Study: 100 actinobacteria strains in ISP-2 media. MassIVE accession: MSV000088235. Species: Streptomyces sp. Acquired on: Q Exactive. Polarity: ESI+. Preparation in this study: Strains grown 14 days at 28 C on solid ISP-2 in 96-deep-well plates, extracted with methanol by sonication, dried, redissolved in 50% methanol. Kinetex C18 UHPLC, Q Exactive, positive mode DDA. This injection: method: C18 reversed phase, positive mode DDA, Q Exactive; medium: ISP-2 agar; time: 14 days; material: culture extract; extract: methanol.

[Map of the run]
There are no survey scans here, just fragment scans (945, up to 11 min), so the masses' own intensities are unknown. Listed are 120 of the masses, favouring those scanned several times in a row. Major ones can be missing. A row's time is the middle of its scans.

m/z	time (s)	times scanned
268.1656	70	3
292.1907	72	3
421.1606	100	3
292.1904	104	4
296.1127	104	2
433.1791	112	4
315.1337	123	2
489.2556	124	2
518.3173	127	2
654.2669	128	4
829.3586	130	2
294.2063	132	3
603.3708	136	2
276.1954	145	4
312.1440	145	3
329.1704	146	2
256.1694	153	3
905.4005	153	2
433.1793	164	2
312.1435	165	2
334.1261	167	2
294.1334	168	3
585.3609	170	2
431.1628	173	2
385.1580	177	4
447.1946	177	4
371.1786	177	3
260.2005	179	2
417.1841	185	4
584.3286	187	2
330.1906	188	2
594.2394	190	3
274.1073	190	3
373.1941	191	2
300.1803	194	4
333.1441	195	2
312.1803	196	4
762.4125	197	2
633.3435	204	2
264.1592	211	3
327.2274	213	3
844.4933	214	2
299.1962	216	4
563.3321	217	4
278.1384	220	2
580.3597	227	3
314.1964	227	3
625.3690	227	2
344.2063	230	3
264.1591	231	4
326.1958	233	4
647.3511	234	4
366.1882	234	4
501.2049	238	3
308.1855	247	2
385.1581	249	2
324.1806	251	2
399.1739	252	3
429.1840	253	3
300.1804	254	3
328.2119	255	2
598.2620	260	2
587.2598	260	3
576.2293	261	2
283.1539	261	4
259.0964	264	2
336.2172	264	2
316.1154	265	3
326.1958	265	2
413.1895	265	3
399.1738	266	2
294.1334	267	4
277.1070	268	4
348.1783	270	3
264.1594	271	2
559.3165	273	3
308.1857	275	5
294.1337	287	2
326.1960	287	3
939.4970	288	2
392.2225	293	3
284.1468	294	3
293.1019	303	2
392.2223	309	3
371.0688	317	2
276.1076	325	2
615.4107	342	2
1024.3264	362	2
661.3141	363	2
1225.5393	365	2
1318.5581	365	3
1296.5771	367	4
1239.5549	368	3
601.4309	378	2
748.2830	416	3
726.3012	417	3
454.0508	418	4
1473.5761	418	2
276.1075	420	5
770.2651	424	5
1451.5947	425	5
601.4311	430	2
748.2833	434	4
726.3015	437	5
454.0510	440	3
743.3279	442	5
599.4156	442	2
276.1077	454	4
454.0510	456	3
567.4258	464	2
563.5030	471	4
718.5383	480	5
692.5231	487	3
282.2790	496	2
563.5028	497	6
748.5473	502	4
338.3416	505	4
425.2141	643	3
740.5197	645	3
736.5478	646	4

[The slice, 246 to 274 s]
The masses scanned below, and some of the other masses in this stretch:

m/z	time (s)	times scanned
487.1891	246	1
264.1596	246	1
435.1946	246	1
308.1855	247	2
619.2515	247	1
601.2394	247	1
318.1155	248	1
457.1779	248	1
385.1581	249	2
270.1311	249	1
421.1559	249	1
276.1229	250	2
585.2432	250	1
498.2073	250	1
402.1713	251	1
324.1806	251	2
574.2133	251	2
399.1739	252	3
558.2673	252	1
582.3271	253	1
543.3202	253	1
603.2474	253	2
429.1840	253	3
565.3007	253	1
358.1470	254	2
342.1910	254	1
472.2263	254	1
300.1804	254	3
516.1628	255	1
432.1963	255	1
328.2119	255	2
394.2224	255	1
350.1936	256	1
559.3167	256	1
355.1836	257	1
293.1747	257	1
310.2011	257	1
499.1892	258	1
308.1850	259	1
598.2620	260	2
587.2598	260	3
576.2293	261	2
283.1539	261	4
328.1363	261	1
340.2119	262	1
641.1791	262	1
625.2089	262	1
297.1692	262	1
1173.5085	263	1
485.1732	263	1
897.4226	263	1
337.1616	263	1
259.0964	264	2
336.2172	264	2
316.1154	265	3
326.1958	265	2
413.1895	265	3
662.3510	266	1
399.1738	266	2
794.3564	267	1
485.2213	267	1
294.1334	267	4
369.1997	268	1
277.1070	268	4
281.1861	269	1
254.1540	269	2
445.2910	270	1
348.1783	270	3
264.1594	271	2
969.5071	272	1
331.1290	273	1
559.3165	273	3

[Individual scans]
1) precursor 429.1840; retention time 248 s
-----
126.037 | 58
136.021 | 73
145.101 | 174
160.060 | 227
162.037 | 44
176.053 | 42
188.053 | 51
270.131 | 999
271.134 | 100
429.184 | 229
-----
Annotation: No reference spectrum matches. Formula candidates: C23H29N2O4S+, score 0.47. By mass alone: 145.101 C11H13+.

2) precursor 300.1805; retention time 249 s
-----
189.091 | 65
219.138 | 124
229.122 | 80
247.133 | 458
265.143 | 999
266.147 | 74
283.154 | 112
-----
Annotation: Likely formula C15H22O5 ([M+NH4]+, ion C15H26NO5+).
Assigned peaks: 189.091 C12H13O2+; 219.138 C14H19O2+; 229.122 C15H17O2+; 247.133 C15H19O3+; 265.143 C15H21O4+; 283.154 C15H23O5+

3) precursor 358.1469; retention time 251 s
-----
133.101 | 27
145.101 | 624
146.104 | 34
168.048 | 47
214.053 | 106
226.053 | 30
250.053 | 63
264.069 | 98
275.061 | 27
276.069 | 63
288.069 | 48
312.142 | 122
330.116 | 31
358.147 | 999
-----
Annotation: Ion formula probably C20H24NO3S+.
Assigned peaks: 133.101 C10H13+; 145.101 C11H13+; 168.048 C8H10NOS+; 214.053 C9H12NO3S+; 226.053 C10H12NO3S+; 250.053 C12H12NO3S+; 264.069 C13H14NO3S+; 276.069 C14H14NO3S+; 288.069 C15H14NO3S+; 312.142 C19H22NOS+; 330.116 C18H20NO3S+; 358.147 precursor

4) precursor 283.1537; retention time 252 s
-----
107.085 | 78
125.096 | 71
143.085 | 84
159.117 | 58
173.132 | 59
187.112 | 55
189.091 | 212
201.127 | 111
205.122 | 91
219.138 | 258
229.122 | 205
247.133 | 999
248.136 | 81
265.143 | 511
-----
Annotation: Ion formula C15H23O5+; adduct and structure open.
Assigned peaks: 107.085 C8H11+; 125.096 C8H13O+; 143.085 C11H11+; 159.117 C12H15+; 173.132 C13H17+; 187.112 C13H15O+; 189.091 C12H13O2+; 201.127 C14H17O+; 205.122 C13H17O2+; 219.138 C14H19O2+; 229.122 C15H17O2+; 247.133 C15H19O3+; 265.143 C15H21O4+

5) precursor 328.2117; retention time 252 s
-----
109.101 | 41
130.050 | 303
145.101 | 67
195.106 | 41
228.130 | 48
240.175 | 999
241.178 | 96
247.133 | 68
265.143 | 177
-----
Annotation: Ion formula probably C17H30NO5+.

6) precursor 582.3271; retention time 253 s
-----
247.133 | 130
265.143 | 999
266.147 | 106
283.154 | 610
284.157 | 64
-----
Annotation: Elutes with scan 2, and the two masses fit one molecule, C15H22O5, as [M+NH4]+ there and [2M+NH4]+ here. The ion is then C30H48NO10+.
Assigned peaks: 247.133 C15H19O3+; 265.143 C15H21O4+; 283.154 C15H23O5+

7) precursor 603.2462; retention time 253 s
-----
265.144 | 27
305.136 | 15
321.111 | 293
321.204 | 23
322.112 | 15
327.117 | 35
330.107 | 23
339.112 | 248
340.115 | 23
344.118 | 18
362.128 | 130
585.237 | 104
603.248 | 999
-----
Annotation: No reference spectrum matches. Formula candidates: C35H36N2NaO6+, score 0.28. Losses from the precursor: H2O to 585.237.

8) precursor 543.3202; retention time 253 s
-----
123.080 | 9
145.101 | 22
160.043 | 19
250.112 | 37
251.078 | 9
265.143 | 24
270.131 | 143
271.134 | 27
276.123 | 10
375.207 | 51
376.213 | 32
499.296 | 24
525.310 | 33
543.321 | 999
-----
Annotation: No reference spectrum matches. No formula scored well. Losses from the precursor: H2O to 525.310. By mass alone: 145.101 C11H13+.

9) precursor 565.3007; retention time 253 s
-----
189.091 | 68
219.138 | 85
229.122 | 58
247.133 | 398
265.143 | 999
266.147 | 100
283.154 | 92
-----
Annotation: Elutes with scan 2, and the two masses fit one molecule, C15H22O5, as [M+NH4]+ there and [2M+H]+ here. The ion is then C30H45O10+.
Assigned peaks: 189.091 C12H13O2+; 219.138 C14H19O2+; 229.122 C15H17O2+; 247.133 C15H19O3+; 265.143 C15H21O4+; 283.154 C15H23O5+

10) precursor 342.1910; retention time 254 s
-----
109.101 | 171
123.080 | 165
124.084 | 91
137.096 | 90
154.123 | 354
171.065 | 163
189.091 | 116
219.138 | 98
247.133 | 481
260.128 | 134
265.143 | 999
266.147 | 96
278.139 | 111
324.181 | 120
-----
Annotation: Ion formula C17H28NO6+; adduct and structure open.
Assigned peaks: 109.101 C8H13+; 123.080 C8H11O+; 137.096 C9H13O+; 154.123 C9H16NO+; 171.065 C8H11O4+; 219.138 C14H19O2+; 247.133 C15H19O3+; 260.128 C15H18NO3+; 265.143 C15H21O4+; 278.139 C15H20NO4+; 324.181 C17H26NO5+

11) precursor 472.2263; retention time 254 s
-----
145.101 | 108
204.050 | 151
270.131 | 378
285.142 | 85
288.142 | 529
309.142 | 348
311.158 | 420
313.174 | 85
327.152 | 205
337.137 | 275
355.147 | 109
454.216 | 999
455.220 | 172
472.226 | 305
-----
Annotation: Ion formula probably C25H34N3O4S+.
Ranked candidates for C25H33N3O4S [M+H]+: CC1(CO)C(O)CCC2(C)C(CC(=O)N3CCOCC3)c3nc(-c4cccnc4)sc3CC12: 29%; none of these: 71%
Assigned peaks: 145.101 C11H13+; 270.131 C17H20NS+; 285.142 C17H21N2S+; 288.142 C17H22NOS+; 309.142 C19H21N2S+; 311.158 C19H23N2S+; 313.174 C19H25N2S+; 327.152 C19H23N2OS+; 337.137 C20H21N2OS+; 355.147 C20H23N2O2S+; 454.216 C25H32N3O3S+; 472.226 precursor

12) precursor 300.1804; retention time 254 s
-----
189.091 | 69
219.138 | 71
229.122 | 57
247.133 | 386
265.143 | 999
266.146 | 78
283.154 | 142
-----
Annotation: Likely formula C15H22O5 ([M+NH4]+, ion C15H26NO5+).
Assigned peaks: 189.091 C12H13O2+; 219.138 C14H19O2+; 229.122 C15H17O2+; 247.133 C15H19O3+; 265.143 C15H21O4+; 283.154 C15H23O5+

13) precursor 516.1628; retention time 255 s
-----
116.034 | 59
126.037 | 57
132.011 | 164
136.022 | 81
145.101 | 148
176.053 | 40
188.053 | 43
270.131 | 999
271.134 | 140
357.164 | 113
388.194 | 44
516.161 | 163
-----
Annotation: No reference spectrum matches. No formula scored well. By mass alone: 145.101 C11H13+, 116.034 C4H6NO3+.

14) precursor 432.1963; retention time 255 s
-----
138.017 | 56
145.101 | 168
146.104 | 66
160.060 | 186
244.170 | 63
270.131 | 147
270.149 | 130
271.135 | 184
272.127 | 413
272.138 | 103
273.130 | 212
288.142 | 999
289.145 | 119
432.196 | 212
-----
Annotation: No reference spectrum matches. Formula candidates: C22H30N3O4S+, score 0.28. By mass alone: 145.101 C11H13+.

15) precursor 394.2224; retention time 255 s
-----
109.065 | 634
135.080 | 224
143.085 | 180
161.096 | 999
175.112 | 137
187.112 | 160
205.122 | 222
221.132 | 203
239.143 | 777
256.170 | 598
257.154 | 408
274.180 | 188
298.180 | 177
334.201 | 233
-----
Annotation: Ion formula probably C21H32NO6+.
Assigned peaks: 109.065 C7H9O+; 135.080 C9H11O+; 143.085 C11H11+; 161.096 C11H13O+; 175.112 C12H15O+; 187.112 C13H15O+; 205.122 C13H17O2+; 256.170 C17H22NO+; 257.154 C17H21O2+; 274.180 C17H24NO2+; 298.180 C19H24NO2+; 334.201 C19H28NO4+

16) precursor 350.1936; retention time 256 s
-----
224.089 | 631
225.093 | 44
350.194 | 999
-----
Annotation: Ion formula C17H29NNaO5+; adduct and structure open. This ion alone may not settle the call.
Assigned peaks: 224.089 C9H15NNaO4+; 350.194 precursor

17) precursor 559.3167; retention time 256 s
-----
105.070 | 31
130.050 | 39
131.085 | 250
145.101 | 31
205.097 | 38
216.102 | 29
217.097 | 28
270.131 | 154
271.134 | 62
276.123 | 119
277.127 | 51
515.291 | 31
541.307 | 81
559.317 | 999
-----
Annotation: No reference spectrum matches. Formula candidates: C26H47N4O7S+, score 0.36. Losses from the precursor: H2O to 541.307. By mass alone: 145.101 C11H13+, 131.085 C10H11+, 130.050 C5H8NO3+, 105.070 C8H9+.

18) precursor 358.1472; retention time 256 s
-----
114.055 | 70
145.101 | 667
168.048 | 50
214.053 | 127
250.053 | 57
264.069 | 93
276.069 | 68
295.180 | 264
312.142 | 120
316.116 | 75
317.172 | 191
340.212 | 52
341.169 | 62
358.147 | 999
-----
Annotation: Ion formula probably C20H24NO3S+.
Assigned peaks: 114.055 C5H8NO2+; 145.101 C11H13+; 168.048 C8H10NOS+; 214.053 C9H12NO3S+; 250.053 C12H12NO3S+; 264.069 C13H14NO3S+; 276.069 C14H14NO3S+; 312.142 C19H22NOS+; 358.147 precursor

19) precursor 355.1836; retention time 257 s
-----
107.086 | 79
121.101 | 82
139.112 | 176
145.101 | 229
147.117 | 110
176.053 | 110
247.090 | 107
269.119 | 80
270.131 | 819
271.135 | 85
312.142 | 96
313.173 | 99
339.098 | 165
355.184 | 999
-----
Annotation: Ion formula probably C21H27N2OS+.
Assigned peaks: 107.086 C8H11+; 121.101 C9H13+; 139.112 C9H15O+; 145.101 C11H13+; 147.117 C11H15+; 176.053 C10H10NS+; 247.090 C13H15N2OS+; 270.131 C17H20NS+; 312.142 C19H22NOS+; 313.173 C19H25N2S+; 355.184 precursor

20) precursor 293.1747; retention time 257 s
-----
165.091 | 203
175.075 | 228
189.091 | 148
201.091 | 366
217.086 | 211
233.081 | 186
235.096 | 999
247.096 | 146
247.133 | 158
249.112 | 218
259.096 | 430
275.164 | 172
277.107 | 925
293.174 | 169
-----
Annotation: Ion formula probably C17H25O4+. Some main peaks are unassigned, so the spectrum may be mixed.

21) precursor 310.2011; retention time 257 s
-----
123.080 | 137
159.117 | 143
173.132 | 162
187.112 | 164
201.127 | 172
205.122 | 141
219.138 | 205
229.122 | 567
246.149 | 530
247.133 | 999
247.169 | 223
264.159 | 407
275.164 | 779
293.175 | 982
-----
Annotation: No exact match. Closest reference: Cycloheximide, CC1CC(C)C(=O)C(C(O)CC2CC(=O)NC(=O)C2)C1 ([M+H]+ 282.1700), shifted by +28.0313 (+C2H4). 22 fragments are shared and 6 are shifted. Formula C17H27NO4, [M+H]+. Treat the relationship as a lead only.
Assigned peaks: 123.080 C8H11O+; 159.117 C12H15+; 173.132 C13H17+; 201.127 C14H17O+; 205.122 C13H17O2+; 219.138 C14H19O2+; 229.122 C15H17O2+; 246.149 C15H20NO2+; 247.133 C15H19O3+; 247.169 C16H23O2+; 264.159 C15H22NO3+; 275.164 C17H23O3+; 293.175 C17H25O4+

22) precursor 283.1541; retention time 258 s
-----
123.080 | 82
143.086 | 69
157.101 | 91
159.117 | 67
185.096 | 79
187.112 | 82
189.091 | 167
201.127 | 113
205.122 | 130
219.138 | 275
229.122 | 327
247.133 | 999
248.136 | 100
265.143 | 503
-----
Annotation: Likely formula C15H22O5 ([M+H]+, ion C15H23O5+).
Ranked candidates for C15H22O5 [M+H]+: artemisinin, CC1CCC2C(C)C(=O)OC3OC4(C)CCC1C32OO4: 44%; CC1CC(=CCC(CC(=O)O)CC(=O)O)C(=O)C(C)C1: 13%; none of these: 43%
Assigned peaks: 123.080 C8H11O+; 143.086 C11H11+; 157.101 C12H13+; 159.117 C12H15+; 185.096 C13H13O+; 187.112 C13H15O+; 189.091 C12H13O2+; 201.127 C14H17O+; 205.122 C13H17O2+; 219.138 C14H19O2+; 229.122 C15H17O2+; 247.133 C15H19O3+; 265.143 C15H21O4+

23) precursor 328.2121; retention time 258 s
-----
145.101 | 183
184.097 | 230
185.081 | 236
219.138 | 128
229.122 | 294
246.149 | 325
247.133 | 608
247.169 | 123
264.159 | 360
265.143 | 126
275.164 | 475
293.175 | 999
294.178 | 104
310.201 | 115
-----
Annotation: Ion formula C17H30NO5+; adduct and structure open.
Assigned peaks: 145.101 C11H13+; 184.097 C9H14NO3+; 185.081 C9H13O4+; 219.138 C14H19O2+; 229.122 C15H17O2+; 246.149 C15H20NO2+; 247.133 C15H19O3+; 247.169 C16H23O2+; 264.159 C15H22NO3+; 265.143 C15H21O4+; 275.164 C17H23O3+; 293.175 C17H25O4+; 310.201 C17H28NO4+

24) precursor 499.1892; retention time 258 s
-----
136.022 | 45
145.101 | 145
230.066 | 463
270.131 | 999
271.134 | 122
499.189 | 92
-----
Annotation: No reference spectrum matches. Formula candidates: C26H31N2O6S+, score 0.19. By mass alone: 145.101 C11H13+.

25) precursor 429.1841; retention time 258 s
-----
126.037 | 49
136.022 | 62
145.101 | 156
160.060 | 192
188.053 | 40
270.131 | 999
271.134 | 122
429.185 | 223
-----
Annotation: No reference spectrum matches. Formula candidates: C23H29N2O4S+, score 0.58. If right, neutral C23H28N2O4S, [M+H]+. If C23H29N2O4S+: peaks explained: 270.131 C17H20NS+, 188.053 C11H10NS+, 160.060 C6H10NO4+, 145.101 C11H13+, 136.022 C7H6NS+, 126.037 C6H8NS+.

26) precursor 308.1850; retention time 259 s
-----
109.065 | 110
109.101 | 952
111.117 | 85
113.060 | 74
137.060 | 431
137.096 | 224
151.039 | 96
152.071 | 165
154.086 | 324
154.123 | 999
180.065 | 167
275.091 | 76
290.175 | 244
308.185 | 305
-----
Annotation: Ion formula C17H26NO4+; adduct and structure open.
Ranked candidates for C17H27NO5 [M+H-H2O]+: Alpiniamide C, CCC=C(C)C(O)C(C)C(=O)NCC(=O)C(C)=CC(C)C(=O)O: 11%; none of these: 89%
Assigned peaks: 109.065 C7H9O+; 109.101 C8H13+; 111.117 C8H15+; 113.060 C6H9O2+; 137.060 C8H9O2+; 137.096 C9H13O+; 151.039 C8H7O3+; 152.071 C8H10NO2+; 154.086 C8H12NO2+; 154.123 C9H16NO+; 180.065 C9H10NO3+; 290.175 C17H24NO3+; 308.185 precursor

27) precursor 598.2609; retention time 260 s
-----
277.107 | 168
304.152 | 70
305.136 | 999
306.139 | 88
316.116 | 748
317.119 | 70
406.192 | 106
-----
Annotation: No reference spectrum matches. Formula candidates: C25H45NO13P+, score 0.10.

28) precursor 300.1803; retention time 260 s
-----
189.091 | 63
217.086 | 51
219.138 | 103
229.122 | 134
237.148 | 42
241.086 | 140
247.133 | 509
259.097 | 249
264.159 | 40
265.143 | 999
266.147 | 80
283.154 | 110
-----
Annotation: Ion formula C15H26NO5+; adduct and structure open.
Assigned peaks: 189.091 C12H13O2+; 219.138 C14H19O2+; 229.122 C15H17O2+; 237.148 C14H21O3+; 247.133 C15H19O3+; 264.159 C15H22NO3+; 265.143 C15H21O4+; 283.154 C15H23O5+

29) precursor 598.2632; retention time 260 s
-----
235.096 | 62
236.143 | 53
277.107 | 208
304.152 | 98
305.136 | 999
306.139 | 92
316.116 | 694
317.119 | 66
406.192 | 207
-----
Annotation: Ion formula probably C31H37N5NaO6+. This ion alone may not settle the call.
Assigned peaks: 236.143 C17H18N+; 406.192 C27H24N3O+

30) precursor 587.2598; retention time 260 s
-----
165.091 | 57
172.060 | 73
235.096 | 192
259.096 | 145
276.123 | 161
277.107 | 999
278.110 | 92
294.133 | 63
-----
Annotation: Likely formula C15H19NO5 ([2M+H]+, ion C30H39N2O10+). This ion alone may not settle the call.
Assigned peaks: 165.091 C10H13O2+; 172.060 C7H10NO4+; 235.096 C13H15O4+; 259.096 C15H15O4+; 276.123 C15H18NO4+; 277.107 C15H17O5+; 294.133 C15H20NO5+

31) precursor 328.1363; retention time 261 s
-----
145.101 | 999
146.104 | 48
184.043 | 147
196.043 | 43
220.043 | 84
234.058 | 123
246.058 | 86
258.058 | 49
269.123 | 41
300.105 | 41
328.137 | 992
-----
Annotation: Likely formula C19H21NO2S ([M+H]+, ion C19H22NO2S+).
Assigned peaks: 145.101 C11H13+; 184.043 C8H10NO2S+; 196.043 C9H10NO2S+; 220.043 C11H10NO2S+; 234.058 C12H12NO2S+; 246.058 C13H12NO2S+; 258.058 C14H12NO2S+; 300.105 C17H18NO2S+; 328.137 precursor

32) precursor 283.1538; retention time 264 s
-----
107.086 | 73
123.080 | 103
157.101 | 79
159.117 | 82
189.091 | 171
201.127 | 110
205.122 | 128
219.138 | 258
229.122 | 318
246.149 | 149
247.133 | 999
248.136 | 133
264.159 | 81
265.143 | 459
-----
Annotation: Ion formula C15H23O5+; adduct and structure open.
Assigned peaks: 107.086 C8H11+; 123.080 C8H11O+; 157.101 C12H13+; 159.117 C12H15+; 189.091 C12H13O2+; 201.127 C14H17O+; 205.122 C13H17O2+; 219.138 C14H19O2+; 229.122 C15H17O2+; 247.133 C15H19O3+; 265.143 C15H21O4+

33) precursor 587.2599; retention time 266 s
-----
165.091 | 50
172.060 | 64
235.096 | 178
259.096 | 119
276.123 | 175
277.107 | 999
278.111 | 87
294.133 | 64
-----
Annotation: Likely formula C15H19NO5 ([2M+H]+, ion C30H39N2O10+). This ion alone may not settle the call.
Assigned peaks: 165.091 C10H13O2+; 172.060 C7H10NO4+; 235.096 C13H15O4+; 259.096 C15H15O4+; 276.123 C15H18NO4+; 277.107 C15H17O5+; 294.133 C15H20NO5+

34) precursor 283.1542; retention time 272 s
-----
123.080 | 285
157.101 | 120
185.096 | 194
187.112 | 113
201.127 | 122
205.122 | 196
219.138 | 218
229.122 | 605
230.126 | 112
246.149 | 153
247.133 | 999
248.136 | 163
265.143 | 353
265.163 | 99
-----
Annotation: Ion formula C15H23O5+; adduct and structure open.
Assigned peaks: 123.080 C8H11O+; 157.101 C12H13+; 185.096 C13H13O+; 187.112 C13H15O+; 201.127 C14H17O+; 205.122 C13H17O2+; 219.138 C14H19O2+; 229.122 C15H17O2+; 247.133 C15H19O3+; 265.143 C15H21O4+

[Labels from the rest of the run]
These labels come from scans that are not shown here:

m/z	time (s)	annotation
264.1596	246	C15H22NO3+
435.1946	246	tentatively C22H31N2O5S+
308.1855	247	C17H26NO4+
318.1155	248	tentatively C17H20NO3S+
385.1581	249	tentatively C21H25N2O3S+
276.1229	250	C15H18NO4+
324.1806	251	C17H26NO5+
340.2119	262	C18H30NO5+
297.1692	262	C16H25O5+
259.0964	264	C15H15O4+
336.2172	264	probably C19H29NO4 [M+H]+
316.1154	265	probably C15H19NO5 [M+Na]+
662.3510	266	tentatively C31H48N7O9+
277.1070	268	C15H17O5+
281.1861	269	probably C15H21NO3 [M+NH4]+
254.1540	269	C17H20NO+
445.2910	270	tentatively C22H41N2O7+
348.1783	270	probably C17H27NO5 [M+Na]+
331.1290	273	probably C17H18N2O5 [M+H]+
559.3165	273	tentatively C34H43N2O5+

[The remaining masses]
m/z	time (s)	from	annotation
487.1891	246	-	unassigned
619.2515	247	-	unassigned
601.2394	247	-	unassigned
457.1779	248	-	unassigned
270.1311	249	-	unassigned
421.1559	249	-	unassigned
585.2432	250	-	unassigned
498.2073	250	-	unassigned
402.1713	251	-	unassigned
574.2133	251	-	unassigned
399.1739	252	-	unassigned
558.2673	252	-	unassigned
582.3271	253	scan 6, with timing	probably [2M+NH4]+ of the molecule that gives 300.1804 (C15H22O5)
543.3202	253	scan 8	unassigned
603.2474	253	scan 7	unassigned
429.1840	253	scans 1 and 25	unassigned
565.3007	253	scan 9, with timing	probably [2M+H]+ of the molecule that gives 300.1804 (C15H22O5)
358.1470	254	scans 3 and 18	tentatively C20H24NO3S+
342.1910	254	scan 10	C17H28NO6+
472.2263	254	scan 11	tentatively C25H34N3O4S+
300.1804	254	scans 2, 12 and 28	probably C15H22O5 [M+NH4]+
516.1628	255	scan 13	unassigned
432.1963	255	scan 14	unassigned
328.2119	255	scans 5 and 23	tentatively C17H30NO5+
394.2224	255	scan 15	tentatively C21H32NO6+
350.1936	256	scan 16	probably C17H29NNaO5+
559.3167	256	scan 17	unassigned
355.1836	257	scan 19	tentatively C21H27N2OS+
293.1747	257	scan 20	tentatively C17H25O4+ (the spectrum may be mixed)
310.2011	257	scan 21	probably C17H27NO4 [M+H]+
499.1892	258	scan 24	unassigned
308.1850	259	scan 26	C17H26NO4+
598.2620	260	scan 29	tentatively C31H37N5NaO6+
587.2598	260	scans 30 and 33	probably C15H19NO5 [2M+H]+
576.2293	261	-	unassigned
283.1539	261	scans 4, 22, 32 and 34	probably C15H22O5 [M+H]+
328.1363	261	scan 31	probably C19H21NO2S [M+H]+
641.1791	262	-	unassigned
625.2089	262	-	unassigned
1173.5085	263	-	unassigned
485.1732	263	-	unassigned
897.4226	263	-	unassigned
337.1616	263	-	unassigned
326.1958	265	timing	probably [M+H]+ of the molecule that gives 348.1783 (C17H27NO5)
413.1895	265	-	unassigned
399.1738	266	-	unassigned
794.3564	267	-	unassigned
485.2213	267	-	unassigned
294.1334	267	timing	probably [M+H]+ of the molecule that gives 316.1154 (C15H19NO5)
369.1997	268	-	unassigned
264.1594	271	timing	probably [M+H]+ of the molecule that gives 281.1861 (C15H21NO3)
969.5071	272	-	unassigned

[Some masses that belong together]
- At 254 s, 3 masses probably come from one molecule, C15H22O5: 300.1804 [M+NH4]+, 565.3007 [2M+H]+ and 582.3271 [2M+NH4]+.
- At 265 s, 2 masses probably come from one molecule, C15H19NO5: 316.1154 [M+Na]+ and 294.1334 [M+H]+.
- At 269 s, 2 masses probably come from one molecule, C15H21NO3: 281.1861 [M+NH4]+ and 264.1594 [M+H]+.
- At 270 s, 2 masses probably come from one molecule, C17H27NO5: 348.1783 [M+Na]+ and 326.1958 [M+H]+.